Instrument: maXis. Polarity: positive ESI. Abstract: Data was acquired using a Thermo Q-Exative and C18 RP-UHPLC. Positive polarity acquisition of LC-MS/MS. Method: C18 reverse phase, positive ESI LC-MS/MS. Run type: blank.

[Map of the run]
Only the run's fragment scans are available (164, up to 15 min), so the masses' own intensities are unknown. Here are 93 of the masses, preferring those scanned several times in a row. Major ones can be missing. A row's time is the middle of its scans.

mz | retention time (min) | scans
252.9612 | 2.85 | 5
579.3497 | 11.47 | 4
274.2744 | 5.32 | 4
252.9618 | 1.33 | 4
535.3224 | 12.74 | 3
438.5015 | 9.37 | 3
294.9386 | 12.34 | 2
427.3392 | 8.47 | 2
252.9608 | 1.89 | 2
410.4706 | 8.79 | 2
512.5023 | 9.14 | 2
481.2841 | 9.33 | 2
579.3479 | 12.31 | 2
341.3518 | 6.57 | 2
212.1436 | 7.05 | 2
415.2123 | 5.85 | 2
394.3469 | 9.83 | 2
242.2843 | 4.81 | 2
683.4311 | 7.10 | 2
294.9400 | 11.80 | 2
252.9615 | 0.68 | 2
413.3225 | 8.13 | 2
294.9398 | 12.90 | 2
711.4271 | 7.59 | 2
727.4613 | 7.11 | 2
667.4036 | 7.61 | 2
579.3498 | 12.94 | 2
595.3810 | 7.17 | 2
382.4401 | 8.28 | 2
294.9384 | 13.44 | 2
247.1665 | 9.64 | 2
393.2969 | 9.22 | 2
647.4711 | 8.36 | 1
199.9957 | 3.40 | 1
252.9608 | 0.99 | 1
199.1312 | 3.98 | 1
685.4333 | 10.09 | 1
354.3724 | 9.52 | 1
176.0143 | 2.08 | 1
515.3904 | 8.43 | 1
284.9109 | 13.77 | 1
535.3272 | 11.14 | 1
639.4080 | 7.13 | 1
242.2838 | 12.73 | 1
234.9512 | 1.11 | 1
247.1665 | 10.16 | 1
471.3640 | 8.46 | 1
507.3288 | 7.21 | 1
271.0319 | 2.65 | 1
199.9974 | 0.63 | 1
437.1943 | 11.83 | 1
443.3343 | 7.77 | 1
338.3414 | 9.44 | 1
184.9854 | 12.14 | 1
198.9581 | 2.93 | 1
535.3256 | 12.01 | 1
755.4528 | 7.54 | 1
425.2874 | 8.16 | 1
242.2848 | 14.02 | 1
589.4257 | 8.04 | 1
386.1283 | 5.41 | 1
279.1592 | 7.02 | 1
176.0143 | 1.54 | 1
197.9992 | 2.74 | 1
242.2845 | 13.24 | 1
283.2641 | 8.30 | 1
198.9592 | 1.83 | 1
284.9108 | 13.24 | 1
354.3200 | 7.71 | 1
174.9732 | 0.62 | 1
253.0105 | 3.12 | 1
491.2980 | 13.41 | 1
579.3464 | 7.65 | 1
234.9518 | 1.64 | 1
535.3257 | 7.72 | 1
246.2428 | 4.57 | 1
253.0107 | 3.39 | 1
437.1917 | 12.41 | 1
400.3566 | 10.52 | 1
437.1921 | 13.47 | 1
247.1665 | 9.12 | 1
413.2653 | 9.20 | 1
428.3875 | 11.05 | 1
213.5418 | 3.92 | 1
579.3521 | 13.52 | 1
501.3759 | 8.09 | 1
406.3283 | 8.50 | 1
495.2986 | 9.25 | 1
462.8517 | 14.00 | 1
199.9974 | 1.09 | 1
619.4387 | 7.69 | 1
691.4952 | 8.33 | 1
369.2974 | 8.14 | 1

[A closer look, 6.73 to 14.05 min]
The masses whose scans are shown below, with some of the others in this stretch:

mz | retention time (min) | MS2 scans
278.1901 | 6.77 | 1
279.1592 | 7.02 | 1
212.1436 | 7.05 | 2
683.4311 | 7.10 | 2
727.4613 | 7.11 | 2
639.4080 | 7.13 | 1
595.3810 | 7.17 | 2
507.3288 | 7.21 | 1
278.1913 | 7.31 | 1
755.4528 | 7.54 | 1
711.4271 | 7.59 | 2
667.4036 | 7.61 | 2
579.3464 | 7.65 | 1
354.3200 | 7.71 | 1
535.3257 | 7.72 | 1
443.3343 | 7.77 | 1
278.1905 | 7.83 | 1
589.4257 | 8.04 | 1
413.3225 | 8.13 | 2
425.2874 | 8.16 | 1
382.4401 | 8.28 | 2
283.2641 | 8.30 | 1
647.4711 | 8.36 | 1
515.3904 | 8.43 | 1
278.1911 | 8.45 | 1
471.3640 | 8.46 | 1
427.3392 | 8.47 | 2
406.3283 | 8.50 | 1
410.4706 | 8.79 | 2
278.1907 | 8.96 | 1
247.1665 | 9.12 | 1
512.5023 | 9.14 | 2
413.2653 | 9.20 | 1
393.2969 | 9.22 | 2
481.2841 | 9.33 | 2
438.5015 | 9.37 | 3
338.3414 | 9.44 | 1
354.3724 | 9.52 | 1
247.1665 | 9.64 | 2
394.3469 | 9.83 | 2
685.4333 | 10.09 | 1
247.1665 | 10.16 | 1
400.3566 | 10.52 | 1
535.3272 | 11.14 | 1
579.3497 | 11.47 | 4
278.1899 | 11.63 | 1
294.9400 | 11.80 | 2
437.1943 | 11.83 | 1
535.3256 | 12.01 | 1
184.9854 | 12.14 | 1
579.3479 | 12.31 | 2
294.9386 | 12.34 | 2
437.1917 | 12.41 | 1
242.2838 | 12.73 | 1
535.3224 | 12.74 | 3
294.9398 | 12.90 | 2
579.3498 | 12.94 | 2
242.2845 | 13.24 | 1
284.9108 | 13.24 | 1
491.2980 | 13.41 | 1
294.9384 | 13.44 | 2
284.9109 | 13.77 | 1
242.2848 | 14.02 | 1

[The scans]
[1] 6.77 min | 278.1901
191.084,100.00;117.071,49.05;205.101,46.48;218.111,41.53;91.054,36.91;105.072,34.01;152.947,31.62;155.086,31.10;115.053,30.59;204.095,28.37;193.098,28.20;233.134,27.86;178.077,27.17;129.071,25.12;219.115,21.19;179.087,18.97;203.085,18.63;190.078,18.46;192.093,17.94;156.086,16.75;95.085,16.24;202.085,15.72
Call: Composition C20H24N+; not identified further. Much of the strong signal is not assigned to this ion.

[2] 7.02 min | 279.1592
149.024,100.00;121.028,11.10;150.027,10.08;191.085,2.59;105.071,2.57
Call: Tentatively Dibutyl phthalate, CCCCOC(=O)c1ccccc1C(=O)OCCCC or a related isomer (C16H22O4, [M+H]+). Estimated probability 0.52. Class: Benzene and substituted derivatives.
Peak formulas, by exact mass:
121.028: C7H5O2+
149.024: C8H5O3+

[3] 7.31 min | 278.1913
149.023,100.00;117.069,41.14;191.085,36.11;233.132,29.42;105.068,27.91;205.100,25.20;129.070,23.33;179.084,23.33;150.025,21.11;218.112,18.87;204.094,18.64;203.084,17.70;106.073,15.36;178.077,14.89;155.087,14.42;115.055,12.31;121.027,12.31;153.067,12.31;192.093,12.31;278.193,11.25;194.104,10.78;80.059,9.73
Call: Composition C20H24N+; not identified further. Much of the strong signal is not assigned to this ion.

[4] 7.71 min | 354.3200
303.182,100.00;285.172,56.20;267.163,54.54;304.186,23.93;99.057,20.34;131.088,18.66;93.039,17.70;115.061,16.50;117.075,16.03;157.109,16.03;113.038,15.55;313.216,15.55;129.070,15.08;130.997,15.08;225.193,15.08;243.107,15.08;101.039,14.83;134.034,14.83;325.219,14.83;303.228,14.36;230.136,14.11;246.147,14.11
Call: By mass alone: 129.070 C10H9+, 101.039 C8H5+. Formula: undetermined. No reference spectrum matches.

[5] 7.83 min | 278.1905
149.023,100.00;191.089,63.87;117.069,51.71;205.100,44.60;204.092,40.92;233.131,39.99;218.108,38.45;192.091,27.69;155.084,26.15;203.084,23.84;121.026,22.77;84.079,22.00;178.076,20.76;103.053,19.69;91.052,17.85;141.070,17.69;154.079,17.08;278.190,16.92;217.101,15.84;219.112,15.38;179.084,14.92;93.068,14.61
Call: Composition C20H24N+; not identified further. A better scan would help confirm this. Much of the strong signal is not assigned to this ion.

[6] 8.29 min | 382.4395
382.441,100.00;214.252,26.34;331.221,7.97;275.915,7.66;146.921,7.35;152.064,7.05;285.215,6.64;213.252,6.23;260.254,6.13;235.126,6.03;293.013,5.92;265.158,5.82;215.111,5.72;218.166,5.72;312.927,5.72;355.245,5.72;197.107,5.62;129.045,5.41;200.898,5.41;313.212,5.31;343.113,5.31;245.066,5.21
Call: Best ion formula, uncertain: C26H56N+. A better scan would help confirm this.

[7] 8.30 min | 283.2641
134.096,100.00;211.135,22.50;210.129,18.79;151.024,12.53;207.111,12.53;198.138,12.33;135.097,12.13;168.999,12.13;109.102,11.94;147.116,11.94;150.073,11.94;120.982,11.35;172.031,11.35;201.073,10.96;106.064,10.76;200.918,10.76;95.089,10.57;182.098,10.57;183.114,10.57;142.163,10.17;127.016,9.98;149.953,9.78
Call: Best ion formula, uncertain: C18H35O2+. A better scan would help confirm this. Much of the strong signal is not assigned to this ion.

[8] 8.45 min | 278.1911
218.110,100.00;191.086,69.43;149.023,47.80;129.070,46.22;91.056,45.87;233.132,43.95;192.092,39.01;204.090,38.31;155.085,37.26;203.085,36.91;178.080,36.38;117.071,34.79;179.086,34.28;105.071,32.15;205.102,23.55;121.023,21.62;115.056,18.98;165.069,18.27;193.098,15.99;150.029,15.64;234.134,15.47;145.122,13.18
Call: Composition C20H24N+; not identified further.

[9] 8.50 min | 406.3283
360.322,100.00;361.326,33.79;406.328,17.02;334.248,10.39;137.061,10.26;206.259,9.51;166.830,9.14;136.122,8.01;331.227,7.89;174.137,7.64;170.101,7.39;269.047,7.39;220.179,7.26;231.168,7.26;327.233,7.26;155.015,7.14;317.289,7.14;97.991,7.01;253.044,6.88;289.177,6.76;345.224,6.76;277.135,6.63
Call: Composition C25H44NO3+; not identified further. A better scan would help confirm this.

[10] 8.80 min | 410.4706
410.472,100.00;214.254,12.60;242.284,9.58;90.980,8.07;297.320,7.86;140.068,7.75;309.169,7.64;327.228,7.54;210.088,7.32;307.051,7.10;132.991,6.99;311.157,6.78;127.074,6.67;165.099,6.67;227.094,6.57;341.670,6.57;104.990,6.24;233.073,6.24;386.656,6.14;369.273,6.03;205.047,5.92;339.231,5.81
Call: Best ion formula, uncertain: C28H60N+. A better scan would help confirm this.

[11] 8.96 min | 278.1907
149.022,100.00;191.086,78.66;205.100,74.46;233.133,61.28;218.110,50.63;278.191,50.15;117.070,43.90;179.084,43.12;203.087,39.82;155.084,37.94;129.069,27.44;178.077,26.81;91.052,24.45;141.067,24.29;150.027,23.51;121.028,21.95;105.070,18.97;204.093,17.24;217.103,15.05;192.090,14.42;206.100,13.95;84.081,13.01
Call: Composition C20H24N+; not identified further. Estimated probability 1.00. Class: Dibenzocycloheptenes.
Peak formulas, by exact mass:
84.081: C5H10N+
105.070: C8H9+
117.070: C9H9+
129.069: C10H9+
179.084: C14H11+ loss of C6H13N
191.086: C15H11+ loss of C5H13N
205.100: C16H13+ loss of C4H11N
233.133: C18H17+ loss of C2H7N
278.191: C20H24N+ (precursor)

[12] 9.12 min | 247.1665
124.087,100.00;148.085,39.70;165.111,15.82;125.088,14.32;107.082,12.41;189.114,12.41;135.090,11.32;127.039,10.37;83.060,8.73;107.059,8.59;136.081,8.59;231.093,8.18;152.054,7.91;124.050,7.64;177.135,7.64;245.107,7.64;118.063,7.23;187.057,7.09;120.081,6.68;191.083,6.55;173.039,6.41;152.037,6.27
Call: Composition C12H19N6+; not identified further. A better scan would help confirm this. Estimated probability 0.93.
Peak formulas, by exact mass:
83.060: C4H7N2+
107.059: C6H7N2+
120.081: C8H10N+
124.087: C6H10N3+
189.114: C10H13N4+ loss of C2H6N2

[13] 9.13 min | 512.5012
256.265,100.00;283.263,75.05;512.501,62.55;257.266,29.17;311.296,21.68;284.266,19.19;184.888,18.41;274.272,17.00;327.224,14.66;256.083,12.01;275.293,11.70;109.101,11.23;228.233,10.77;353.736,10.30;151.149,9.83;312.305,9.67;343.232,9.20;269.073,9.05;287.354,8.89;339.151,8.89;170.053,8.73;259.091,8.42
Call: Best ion formula, uncertain: C32H66NO3+. A better scan would help confirm this. Estimated probability 0.90.
Peak formulas, by exact mass:
109.101: C8H13+
151.149: C11H19+
228.233: C14H30NO+
256.265: C16H34NO+
274.272: C16H36NO2+
283.263: C18H35O2+
311.296: C20H39O2+
512.501: C32H66NO3+ (precursor)

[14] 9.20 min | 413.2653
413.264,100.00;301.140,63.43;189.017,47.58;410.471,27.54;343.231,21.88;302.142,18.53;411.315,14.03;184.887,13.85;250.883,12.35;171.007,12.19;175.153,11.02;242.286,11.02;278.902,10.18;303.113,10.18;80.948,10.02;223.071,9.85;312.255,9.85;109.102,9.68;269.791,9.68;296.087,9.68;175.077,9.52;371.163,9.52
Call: Tentatively Diisooctyl phthalate, CC(C)CCCCCOC(=O)c1ccccc1C(=O)OCCCCCC(C)C or a related isomer (C24H38O4, [M+Na]+).

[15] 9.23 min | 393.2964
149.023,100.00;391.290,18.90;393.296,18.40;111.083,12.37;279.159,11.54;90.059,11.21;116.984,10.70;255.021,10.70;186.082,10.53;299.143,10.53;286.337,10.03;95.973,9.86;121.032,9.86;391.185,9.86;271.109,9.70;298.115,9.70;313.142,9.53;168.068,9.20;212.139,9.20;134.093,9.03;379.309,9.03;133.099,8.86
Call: Best ion formula, uncertain: C22H42NaO4+. The call may need more than this one scan.

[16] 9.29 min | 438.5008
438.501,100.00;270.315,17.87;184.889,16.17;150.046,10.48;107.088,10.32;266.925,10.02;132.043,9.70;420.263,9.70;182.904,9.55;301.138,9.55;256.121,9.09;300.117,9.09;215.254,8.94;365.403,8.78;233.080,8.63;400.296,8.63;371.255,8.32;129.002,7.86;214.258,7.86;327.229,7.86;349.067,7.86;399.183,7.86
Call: Best ion formula, uncertain: C30H64N+. A better scan would help confirm this.

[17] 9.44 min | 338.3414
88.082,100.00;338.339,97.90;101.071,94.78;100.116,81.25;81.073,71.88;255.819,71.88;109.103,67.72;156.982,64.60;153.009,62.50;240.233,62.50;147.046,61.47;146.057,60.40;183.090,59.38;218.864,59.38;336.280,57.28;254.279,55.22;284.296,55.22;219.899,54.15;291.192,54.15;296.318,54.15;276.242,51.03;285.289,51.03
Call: Best ion formula, uncertain: C22H44NO+. Much of the strong signal is not assigned to this ion.

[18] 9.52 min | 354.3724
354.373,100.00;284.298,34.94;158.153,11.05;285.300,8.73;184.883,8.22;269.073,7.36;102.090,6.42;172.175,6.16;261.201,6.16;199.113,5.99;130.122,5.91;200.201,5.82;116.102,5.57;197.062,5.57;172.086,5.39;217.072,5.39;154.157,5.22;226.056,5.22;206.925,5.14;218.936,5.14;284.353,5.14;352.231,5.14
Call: C23H48NO+; most likely C23H47NO as [M+H]+. No structure assigned.

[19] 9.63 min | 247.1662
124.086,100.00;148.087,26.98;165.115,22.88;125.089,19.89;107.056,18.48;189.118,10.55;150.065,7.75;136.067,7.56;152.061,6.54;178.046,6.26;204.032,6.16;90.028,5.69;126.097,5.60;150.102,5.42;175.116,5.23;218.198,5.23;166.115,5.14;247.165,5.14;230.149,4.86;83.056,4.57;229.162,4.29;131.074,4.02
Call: Best ion formula, uncertain: C12H19N6+. A better scan would help confirm this. Estimated probability 0.89.
Peak formulas, by exact mass:
124.086: C6H10N3+
148.087: C8H10N3+ loss of C4H9N3
150.102: C8H12N3+ loss of C4H7N3
247.165: C12H19N6+ (precursor)

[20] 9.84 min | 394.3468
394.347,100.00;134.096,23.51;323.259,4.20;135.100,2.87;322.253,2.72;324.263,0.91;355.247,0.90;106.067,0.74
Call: [M+H]+ of C28H43N, probably DODPA, CC(C)(C)CC(C)(C)c1ccc(Nc2ccc(C(C)(C)CC(C)(C)C)cc2)cc1. Estimated probability 0.71. Class: Benzene and substituted derivatives.
Peak formulas, by exact mass:
134.096: C9H12N+
322.253: C23H32N+ (piece *C(C)(C)c1ccc(Nc2ccc(C(C)(C)CC(C)(C)C)cc2)cc1)
394.347: C28H44N+ (precursor)
Ranked candidates for C28H43N [M+H]+:
DODPA, CC(C)(C)CC(C)(C)c1ccc(Nc2ccc(C(C)(C)CC(C)(C)C)cc2)cc1: 71%
CCCCCC(C)(C)c1ccc(Nc2ccc(C(C)(C)CCCCC)cc2)cc1: 12%
CCC(C)(C)C(C)(C)c1ccc(Nc2ccc(C(C)(C)C(C)(C)CC)cc2)cc1: 4%
not listed: 13%

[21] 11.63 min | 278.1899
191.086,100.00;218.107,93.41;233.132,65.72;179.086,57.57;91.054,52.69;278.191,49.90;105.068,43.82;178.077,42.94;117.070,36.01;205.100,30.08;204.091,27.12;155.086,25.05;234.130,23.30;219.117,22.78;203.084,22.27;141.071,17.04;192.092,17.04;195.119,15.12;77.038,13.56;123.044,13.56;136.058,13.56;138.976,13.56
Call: Composition C20H24N+; not identified further.

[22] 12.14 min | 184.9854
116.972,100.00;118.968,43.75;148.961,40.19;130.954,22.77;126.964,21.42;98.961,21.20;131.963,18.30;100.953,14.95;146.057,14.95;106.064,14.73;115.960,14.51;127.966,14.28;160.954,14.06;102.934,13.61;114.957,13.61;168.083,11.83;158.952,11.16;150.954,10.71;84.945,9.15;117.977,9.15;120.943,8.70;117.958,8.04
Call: Likely inorganic or metal-containing ion. Estimated probability 0.80.

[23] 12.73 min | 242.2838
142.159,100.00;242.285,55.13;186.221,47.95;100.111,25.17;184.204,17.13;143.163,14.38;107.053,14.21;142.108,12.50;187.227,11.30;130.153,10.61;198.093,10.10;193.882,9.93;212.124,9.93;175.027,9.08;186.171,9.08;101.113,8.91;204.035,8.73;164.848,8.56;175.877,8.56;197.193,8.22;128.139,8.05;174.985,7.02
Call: [M]+ of C16H36N; probably Tetrabutylammonium, CCCC[N+](CCCC)(CCCC)CCCC or a near isomer. Estimated probability 0.88. Class: Organonitrogen compounds. A better scan would help confirm this.
Peak formulas, by exact mass:
100.111: C6H14N+
142.159: C9H20N+
186.221: C12H28N+ loss of C4H8
242.285: C16H36N+ (precursor)
Ranked candidates for C16H36N [M]+:
Tetrabutylammonium, CCCC[N+](CCCC)(CCCC)CCCC: 42%
butyl-ethyl-dipentylazanium, CCCCC[N+](CC)(CCCC)CCCCC: 4%
not listed: 54%

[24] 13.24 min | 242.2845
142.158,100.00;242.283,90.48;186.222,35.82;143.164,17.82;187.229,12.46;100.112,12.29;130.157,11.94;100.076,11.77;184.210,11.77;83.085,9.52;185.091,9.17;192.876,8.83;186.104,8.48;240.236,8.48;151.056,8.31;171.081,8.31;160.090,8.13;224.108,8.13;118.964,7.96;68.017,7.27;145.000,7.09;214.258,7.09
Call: Composition C16H36N+; not identified further. Estimated probability 0.97. Class: Organonitrogen compounds. A better scan would help confirm this.
Peak formulas, by exact mass:
83.085: C6H11+
100.112: C6H14N+
142.158: C9H20N+
186.222: C12H28N+ loss of C4H8
242.283: C16H36N+ (precursor)

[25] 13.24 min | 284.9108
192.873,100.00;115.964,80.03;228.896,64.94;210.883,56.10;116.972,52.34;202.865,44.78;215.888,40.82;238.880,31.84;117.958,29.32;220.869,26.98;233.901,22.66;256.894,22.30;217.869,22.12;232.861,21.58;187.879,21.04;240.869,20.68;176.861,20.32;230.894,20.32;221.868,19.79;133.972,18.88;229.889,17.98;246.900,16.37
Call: Likely inorganic or metal-containing ion. Estimated probability 0.80.

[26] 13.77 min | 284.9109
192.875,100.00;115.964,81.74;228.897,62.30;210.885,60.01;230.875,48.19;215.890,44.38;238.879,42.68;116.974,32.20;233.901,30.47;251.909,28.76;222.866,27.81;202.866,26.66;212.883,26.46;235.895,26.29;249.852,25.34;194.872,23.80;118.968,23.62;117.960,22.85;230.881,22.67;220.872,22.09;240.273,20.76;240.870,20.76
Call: Likely inorganic or metal-containing ion. Estimated probability 0.80.

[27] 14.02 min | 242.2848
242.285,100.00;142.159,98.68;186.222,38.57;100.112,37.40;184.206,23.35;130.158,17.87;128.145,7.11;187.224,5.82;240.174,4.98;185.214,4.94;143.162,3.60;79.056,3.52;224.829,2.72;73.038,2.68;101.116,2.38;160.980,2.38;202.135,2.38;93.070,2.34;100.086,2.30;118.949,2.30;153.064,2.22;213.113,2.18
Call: [M]+ of C16H36N, probably Tetrabutylammonium, CCCC[N+](CCCC)(CCCC)CCCC. Estimated probability 0.81. Class: Organonitrogen compounds.
Peak formulas, by exact mass:
100.112: C6H14N+
130.158: C8H20N+
142.159: C9H20N+
184.206: C12H26N+ loss of C4H10
186.222: C12H28N+ loss of C4H8
242.285: C16H36N+ (precursor)
Ranked candidates for C16H36N [M]+:
Tetrabutylammonium, CCCC[N+](CCCC)(CCCC)CCCC: 81%
not listed: 19%

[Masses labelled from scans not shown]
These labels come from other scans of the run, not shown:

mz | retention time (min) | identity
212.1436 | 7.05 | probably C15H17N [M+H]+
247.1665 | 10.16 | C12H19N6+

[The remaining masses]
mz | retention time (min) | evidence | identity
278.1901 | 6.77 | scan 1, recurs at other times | probably C20H24N+ (the spectrum may be mixed) (perhaps background, or a peak's tail)
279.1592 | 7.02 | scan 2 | tentatively Dibutyl phthalate or an isomer, C16H22O4 [M+H]+, usually a lab contaminant
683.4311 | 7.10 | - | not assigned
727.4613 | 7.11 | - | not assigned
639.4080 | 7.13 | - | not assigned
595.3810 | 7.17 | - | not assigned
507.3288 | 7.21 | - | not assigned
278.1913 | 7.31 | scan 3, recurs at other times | probably C20H24N+ (the spectrum may be mixed) (perhaps background, or a peak's tail)
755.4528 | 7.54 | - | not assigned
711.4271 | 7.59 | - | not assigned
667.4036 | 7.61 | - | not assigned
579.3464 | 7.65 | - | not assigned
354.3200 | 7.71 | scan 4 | not assigned
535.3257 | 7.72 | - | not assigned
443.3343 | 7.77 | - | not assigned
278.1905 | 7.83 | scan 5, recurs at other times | probably C20H24N+ (the spectrum may be mixed) (perhaps background, or a peak's tail)
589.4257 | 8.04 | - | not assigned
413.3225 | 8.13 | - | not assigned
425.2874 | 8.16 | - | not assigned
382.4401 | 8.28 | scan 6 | tentatively C26H56N+
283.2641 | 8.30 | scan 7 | tentatively C18H35O2+ (the spectrum may be mixed)
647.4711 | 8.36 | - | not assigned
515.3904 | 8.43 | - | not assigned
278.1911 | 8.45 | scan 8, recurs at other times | probably C20H24N+ (perhaps background, or a peak's tail)
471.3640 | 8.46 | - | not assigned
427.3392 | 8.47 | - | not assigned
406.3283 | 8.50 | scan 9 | probably C25H44NO3+
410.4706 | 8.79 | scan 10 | tentatively C28H60N+
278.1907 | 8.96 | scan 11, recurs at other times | C20H24N+ (perhaps background, or a peak's tail)
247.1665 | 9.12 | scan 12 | probably C12H19N6+
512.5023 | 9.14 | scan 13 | tentatively C32H66NO3+
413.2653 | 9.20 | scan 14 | tentatively Diisooctyl phthalate or an isomer, C24H38O4 [M+Na]+, usually a lab contaminant
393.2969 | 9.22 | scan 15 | tentatively C22H42NaO4+
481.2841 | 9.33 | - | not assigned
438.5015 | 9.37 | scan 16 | tentatively C30H64N+
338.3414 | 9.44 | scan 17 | tentatively C22H44NO+ (the spectrum may be mixed)
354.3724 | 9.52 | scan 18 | probably C23H47NO [M+H]+
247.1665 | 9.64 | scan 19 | tentatively C12H19N6+
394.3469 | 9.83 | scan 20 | likely DODPA, C28H43N [M+H]+, usually a lab contaminant
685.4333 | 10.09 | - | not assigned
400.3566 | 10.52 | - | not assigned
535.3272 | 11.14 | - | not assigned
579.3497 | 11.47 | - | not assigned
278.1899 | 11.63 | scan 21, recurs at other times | probably C20H24N+ (perhaps background, or a peak's tail)
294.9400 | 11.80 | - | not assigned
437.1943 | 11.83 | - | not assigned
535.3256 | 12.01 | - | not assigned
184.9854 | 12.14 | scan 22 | probably an inorganic or metal-containing ion
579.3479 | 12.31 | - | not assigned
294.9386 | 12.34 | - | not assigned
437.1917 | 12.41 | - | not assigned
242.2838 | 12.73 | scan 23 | likely Tetrabutylammonium or an isomer, C16H36N [M]+, usually a lab contaminant
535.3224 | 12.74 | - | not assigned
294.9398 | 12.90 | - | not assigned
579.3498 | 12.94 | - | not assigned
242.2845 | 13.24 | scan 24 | probably C16H36N+
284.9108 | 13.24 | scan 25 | probably an inorganic or metal-containing ion
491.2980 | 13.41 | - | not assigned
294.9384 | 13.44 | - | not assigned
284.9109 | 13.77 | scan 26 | probably an inorganic or metal-containing ion
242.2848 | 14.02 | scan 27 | likely Tetrabutylammonium, C16H36N [M]+, usually a lab contaminant